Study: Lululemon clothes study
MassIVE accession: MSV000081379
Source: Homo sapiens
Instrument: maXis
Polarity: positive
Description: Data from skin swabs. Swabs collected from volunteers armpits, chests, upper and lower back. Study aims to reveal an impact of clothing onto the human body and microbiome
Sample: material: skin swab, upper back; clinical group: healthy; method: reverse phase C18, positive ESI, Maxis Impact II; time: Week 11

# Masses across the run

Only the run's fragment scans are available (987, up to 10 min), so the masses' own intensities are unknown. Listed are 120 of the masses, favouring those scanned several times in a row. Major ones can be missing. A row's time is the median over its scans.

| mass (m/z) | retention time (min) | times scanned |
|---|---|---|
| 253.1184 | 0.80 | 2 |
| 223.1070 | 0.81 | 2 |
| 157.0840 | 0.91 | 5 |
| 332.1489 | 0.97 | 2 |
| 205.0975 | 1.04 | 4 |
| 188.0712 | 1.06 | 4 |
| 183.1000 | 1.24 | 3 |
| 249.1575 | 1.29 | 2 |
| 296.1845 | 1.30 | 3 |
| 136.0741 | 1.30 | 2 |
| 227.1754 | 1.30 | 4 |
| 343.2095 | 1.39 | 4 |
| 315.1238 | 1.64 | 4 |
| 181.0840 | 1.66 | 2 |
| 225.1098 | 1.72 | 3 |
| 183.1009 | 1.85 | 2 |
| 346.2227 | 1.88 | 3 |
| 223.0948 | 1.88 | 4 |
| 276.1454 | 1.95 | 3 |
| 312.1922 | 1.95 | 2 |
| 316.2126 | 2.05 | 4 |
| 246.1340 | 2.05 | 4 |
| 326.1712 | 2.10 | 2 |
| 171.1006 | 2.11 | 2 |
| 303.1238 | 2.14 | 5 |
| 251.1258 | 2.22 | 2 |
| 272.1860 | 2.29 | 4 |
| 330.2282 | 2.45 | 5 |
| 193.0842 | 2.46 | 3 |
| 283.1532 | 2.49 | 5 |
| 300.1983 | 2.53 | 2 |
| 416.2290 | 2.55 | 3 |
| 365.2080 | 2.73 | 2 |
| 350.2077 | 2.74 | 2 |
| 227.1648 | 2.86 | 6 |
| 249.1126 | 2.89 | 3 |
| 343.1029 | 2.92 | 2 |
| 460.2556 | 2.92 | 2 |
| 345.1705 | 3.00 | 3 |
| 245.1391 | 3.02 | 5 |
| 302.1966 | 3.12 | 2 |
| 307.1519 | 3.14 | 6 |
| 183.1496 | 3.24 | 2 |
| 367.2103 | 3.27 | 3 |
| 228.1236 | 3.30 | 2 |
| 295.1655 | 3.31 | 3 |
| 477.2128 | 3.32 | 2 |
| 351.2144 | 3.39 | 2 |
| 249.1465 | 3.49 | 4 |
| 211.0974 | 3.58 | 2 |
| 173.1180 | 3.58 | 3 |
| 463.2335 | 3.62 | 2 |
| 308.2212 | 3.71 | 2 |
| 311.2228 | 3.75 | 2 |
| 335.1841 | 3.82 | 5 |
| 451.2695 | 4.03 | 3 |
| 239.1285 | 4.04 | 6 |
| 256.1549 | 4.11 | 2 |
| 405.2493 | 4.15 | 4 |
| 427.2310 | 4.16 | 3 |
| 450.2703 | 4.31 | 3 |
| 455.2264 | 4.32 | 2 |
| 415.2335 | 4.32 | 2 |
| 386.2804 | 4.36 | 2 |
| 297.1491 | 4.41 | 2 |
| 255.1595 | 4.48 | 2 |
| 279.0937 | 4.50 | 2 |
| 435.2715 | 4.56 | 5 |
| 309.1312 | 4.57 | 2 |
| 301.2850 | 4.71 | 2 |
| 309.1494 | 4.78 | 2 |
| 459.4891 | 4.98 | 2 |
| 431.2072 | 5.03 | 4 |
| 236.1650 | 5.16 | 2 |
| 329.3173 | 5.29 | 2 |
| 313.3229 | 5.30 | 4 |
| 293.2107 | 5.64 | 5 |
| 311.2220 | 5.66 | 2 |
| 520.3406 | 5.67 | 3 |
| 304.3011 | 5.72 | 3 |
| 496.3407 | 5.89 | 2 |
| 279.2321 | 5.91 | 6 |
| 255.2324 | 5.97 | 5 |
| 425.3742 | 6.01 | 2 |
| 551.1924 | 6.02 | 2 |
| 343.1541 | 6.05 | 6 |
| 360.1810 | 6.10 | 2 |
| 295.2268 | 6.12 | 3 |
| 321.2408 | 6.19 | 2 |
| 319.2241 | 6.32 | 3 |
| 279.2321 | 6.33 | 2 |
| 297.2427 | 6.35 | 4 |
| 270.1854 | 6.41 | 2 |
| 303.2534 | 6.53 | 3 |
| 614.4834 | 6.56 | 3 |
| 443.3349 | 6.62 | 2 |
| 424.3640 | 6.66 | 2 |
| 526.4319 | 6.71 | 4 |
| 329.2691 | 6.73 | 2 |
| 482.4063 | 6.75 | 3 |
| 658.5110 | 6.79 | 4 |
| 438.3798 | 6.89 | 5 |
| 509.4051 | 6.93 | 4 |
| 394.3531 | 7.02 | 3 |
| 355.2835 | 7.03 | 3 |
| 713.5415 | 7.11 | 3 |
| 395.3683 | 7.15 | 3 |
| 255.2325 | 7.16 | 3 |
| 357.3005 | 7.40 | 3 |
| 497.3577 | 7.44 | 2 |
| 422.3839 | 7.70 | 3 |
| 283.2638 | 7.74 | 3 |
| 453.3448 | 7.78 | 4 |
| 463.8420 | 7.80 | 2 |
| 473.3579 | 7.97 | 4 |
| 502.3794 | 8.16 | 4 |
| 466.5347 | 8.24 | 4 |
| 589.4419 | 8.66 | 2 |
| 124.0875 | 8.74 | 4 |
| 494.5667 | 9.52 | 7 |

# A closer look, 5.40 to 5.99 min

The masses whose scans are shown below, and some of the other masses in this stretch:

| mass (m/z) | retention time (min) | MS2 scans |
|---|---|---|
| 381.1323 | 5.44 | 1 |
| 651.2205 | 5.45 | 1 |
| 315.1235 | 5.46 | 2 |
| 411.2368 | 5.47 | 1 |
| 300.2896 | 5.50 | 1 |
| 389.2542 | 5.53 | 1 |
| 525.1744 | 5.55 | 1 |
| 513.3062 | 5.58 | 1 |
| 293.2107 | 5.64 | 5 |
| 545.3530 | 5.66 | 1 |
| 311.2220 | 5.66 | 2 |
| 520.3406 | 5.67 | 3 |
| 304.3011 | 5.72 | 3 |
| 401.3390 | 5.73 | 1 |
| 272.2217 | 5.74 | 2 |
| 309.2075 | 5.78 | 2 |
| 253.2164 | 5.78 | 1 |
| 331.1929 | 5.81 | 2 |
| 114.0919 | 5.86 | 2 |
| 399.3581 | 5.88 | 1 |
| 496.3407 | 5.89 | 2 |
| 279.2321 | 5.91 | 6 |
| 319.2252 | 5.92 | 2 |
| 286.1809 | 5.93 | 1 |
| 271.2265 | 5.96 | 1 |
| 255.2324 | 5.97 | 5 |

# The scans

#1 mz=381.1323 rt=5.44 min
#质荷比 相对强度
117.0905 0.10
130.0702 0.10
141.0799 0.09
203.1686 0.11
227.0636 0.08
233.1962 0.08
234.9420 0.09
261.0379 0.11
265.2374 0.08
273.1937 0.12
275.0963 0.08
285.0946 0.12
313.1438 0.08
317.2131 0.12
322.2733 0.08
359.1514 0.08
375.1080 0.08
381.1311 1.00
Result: Tentative composition C20H22NaO6+. This ion alone may not settle the call.

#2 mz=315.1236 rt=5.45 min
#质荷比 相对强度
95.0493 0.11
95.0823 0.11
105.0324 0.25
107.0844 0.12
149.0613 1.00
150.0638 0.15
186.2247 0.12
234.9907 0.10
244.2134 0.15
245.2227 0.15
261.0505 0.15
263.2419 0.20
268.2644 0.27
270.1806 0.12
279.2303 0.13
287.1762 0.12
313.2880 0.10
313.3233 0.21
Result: Assigned product ions: 149.0613 C9H9O2+, 105.0324 C7H5O+. Tentatively Diethylene glycol dibenzoate, O=C(OCCOCCOC(=O)c1ccccc1)c1ccccc1 or a related isomer (C18H18O5, [M+H]+). Much of the strong signal is not assigned to this ion.

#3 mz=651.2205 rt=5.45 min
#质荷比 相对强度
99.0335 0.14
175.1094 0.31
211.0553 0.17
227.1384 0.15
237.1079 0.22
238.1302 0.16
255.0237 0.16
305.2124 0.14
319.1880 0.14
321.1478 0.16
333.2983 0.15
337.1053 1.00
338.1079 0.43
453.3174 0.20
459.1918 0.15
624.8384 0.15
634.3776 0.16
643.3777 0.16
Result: Appears at about the same time as scan 2, and the two masses fit one molecule, C18H18O5, as [M+H]+ there and [2M+Na]+ here. [2M+Na]+ of C18H18O5; best candidate, uncertain: Diethylene glycol dibenzoate, O=C(OCCOCCOC(=O)c1ccccc1)c1ccccc1. This ion alone may not settle the call.

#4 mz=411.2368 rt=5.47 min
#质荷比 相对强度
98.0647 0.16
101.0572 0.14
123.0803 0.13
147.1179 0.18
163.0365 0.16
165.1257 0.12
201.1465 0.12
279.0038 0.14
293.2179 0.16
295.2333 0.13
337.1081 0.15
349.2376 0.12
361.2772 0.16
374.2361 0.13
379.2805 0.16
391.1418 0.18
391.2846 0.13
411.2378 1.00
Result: Ion formula C20H36NaO7+; adduct and structure open. This ion alone may not settle the call. Much of the strong signal is not assigned to this ion.

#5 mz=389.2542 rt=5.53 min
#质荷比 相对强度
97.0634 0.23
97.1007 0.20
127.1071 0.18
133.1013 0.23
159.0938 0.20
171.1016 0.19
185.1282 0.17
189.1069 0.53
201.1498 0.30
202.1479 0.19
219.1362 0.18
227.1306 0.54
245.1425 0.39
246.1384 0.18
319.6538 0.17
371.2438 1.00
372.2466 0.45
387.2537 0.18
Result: Ion formula C20H37O7+; adduct and structure open. This scan alone may not settle the call.

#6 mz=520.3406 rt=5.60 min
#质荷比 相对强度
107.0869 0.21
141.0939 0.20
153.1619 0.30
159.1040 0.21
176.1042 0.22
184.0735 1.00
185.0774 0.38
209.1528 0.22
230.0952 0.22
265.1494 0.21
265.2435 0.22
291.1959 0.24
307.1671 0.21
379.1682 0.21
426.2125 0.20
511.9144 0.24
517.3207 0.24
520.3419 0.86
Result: Ion formula C26H51NO7P+; adduct and structure open. This scan alone may not settle the call.

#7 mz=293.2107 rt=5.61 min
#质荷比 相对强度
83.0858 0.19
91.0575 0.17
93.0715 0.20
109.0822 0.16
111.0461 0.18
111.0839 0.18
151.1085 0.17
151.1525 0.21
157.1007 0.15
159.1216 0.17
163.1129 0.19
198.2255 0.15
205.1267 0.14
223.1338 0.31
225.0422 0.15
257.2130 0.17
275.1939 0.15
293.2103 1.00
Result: Assigned ions: 223.1338 C13H19O3+, 93.0715 C7H9+. Tentative composition C18H29O3+. Much of the strong signal is not assigned to this ion.

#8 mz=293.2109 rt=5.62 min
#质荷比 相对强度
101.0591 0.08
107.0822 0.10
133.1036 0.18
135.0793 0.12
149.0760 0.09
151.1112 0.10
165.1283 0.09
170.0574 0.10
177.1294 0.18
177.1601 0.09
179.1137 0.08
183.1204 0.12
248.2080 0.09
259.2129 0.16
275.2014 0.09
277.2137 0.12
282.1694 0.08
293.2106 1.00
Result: Assigned ions: 177.1294 C12H17O+, 165.1283 C11H17O+, 151.1112 C10H15O+, 135.0793 C9H11O+. Tentative composition C18H29O3+.

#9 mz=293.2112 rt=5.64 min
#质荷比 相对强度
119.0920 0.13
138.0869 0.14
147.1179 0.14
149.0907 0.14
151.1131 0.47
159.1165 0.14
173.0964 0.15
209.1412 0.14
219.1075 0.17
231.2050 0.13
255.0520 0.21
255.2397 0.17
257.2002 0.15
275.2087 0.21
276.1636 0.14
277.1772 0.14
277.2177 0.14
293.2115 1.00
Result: Ion formula C18H29O3+; adduct and structure open. This scan alone may not settle the call.

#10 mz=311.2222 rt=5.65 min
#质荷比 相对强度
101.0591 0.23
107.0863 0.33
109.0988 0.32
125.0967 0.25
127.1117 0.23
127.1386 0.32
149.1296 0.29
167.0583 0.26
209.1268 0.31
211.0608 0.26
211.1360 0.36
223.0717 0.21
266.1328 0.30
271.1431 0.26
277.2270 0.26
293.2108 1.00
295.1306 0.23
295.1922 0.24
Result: Tentative composition C18H31O4+. Much of the strong signal is not assigned to this ion.

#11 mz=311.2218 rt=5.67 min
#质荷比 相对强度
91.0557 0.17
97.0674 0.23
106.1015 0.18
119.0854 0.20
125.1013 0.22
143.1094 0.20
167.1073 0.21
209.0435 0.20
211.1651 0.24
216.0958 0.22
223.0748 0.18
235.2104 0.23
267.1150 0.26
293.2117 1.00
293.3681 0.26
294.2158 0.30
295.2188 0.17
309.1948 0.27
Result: Fragment formulas: 293.2117 C18H29O3+, 167.1073 C10H15O2+, 119.0854 C9H11+. Tentative composition C18H31O4+. Much of the strong signal is not assigned to this ion.

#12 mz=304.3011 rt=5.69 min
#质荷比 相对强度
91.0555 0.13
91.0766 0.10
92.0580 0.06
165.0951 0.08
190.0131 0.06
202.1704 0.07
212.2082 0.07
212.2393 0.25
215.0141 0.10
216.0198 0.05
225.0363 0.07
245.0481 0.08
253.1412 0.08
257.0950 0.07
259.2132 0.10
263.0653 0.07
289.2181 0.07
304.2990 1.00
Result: Ion formula C21H38N+; adduct and structure open. This scan alone may not settle the call.

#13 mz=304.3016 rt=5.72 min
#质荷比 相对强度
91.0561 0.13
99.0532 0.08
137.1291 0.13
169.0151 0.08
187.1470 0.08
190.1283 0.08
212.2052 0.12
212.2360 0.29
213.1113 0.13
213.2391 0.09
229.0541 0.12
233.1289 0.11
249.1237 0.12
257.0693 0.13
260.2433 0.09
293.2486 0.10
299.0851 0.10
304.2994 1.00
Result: Tentative composition C21H38N+. This scan alone may not settle the call.

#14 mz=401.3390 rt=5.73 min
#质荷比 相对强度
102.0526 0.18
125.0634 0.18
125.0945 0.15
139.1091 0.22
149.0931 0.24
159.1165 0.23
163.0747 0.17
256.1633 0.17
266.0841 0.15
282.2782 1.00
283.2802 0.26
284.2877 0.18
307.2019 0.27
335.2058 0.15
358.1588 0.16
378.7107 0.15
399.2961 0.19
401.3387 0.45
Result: Ion formula C22H45N2O4+; adduct and structure open. This scan alone may not settle the call. Much of the strong signal is not assigned to this ion.

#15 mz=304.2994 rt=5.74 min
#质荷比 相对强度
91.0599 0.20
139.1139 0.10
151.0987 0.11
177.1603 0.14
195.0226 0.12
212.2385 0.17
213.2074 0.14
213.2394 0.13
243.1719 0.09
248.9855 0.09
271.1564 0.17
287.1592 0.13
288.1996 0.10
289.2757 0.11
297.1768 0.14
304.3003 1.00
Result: Tentative composition C21H38N+.

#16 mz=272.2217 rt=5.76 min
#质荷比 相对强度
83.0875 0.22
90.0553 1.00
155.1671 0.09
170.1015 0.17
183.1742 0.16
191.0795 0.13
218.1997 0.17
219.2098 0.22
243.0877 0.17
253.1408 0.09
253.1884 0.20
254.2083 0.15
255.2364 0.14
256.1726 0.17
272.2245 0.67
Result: Fragment formulas: 90.0553 C3H8NO2+, 83.0875 C6H11+. Ion C15H30NO3+, likely [M+H]+ of C15H29NO3; structure open.

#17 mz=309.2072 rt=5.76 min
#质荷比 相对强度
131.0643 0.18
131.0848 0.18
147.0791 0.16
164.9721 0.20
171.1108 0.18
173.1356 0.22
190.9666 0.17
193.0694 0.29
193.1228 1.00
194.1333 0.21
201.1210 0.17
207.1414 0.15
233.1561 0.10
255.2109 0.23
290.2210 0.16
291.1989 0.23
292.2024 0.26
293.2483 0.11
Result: Tentative composition C18H29O4+. This scan alone may not settle the call.

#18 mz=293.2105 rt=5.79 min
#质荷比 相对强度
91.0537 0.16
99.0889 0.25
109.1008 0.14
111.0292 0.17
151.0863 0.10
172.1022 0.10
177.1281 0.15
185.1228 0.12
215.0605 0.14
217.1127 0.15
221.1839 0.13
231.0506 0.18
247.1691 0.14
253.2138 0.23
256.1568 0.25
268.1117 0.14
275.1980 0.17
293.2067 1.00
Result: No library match. No formula scored well. Precursor loses H2O to 275.1980, C2H6O to 247.1691.

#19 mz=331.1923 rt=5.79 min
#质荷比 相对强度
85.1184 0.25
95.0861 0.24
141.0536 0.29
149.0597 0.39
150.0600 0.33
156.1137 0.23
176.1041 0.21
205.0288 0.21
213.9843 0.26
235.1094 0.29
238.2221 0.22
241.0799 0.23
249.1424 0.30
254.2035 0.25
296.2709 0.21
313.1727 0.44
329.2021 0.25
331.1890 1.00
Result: Tentative composition C20H27O4+. This scan alone may not settle the call. Much of the strong signal is not assigned to this ion.

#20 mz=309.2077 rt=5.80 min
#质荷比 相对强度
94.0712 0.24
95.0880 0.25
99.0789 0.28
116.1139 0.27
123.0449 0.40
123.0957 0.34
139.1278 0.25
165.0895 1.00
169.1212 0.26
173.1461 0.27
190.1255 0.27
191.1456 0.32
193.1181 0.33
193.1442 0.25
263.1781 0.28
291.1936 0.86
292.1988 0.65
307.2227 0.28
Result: Ion formula C18H29O4+; adduct and structure open. This scan alone may not settle the call. Much of the strong signal is not assigned to this ion.

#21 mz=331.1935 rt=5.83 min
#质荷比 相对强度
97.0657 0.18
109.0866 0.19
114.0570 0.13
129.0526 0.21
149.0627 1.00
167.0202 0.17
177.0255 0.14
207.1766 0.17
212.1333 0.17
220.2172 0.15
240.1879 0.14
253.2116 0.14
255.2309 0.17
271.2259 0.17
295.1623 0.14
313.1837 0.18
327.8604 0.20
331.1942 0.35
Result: Tentative composition C20H27O4+. This scan alone may not settle the call. Much of the strong signal is not assigned to this ion.

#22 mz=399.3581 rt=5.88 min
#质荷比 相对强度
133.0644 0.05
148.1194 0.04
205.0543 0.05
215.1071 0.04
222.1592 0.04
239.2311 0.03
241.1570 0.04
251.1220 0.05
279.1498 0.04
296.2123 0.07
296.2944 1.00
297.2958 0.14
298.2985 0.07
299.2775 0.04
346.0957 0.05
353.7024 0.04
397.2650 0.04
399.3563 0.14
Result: Ion C23H47N2O3+, likely [M+H]+ of C23H46N2O3; structure open.
Structure candidates for C23H46N2O3 [M+H]+, most likely first: pendecamaine, CCCCCCCCCCCCCCCC(=O)NCCC[N+](C)(C)CC(=O)[O-] 49%; other 51%

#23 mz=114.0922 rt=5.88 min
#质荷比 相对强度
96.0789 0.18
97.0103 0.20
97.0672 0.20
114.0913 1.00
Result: Tentative composition C6H12NO+.

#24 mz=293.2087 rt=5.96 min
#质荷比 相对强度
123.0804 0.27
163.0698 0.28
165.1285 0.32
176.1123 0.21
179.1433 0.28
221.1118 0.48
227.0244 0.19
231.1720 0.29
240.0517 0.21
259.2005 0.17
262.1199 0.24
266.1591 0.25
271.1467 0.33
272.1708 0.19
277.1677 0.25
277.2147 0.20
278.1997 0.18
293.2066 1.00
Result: Tentative composition C16H30NaO3+. This ion alone may not settle the call. Much of the strong signal is not assigned to this ion.

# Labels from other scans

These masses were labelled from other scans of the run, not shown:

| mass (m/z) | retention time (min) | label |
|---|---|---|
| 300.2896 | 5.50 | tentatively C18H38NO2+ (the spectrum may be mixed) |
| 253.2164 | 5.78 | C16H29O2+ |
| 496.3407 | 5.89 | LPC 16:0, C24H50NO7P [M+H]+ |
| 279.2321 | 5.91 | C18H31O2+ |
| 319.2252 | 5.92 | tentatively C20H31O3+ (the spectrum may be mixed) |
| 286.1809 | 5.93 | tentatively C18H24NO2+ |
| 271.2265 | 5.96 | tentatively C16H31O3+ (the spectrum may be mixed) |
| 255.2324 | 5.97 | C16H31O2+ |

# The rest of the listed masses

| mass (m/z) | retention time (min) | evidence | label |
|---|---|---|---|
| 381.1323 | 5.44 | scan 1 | tentatively C20H22NaO6+ |
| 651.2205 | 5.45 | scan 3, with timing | probably [2M+Na]+ of the molecule that gives 315.1235 (tentatively Diethylene glycol dibenzoate or an isomer), usually a lab contaminant |
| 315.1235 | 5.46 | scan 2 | tentatively Diethylene glycol dibenzoate or an isomer, C18H18O5 [M+H]+ (the spectrum may be mixed), usually a lab contaminant |
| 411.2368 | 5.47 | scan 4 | probably C20H36NaO7+ (the spectrum may be mixed) |
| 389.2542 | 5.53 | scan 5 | probably C20H37O7+ |
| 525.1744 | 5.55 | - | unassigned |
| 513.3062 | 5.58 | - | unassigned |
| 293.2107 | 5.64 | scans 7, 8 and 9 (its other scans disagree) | tentatively C18H29O3+ (the spectrum may be mixed) |
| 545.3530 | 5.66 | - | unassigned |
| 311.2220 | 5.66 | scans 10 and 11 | tentatively C18H31O4+ (the spectrum may be mixed) |
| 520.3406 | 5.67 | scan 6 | probably C26H51NO7P+ |
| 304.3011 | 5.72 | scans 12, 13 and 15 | probably C21H38N+ |
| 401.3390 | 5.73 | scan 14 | probably C22H45N2O4+ (the spectrum may be mixed) |
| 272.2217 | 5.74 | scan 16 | probably C15H29NO3 [M+H]+ |
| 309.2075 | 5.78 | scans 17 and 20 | tentatively C18H29O4+ |
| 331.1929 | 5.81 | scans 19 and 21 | tentatively C20H27O4+ (the spectrum may be mixed) |
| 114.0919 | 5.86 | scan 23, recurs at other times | tentatively C6H12NO+ (perhaps background, or a peak's tail) |
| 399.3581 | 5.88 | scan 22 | probably C23H46N2O3 [M+H]+ |

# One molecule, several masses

- At 5.46 min, 2 masses probably come from one molecule, tentatively Diethylene glycol dibenzoate or an isomer (C18H18O5), usually a lab contaminant: 315.1235 [M+H]+ and 651.2205 [2M+Na]+.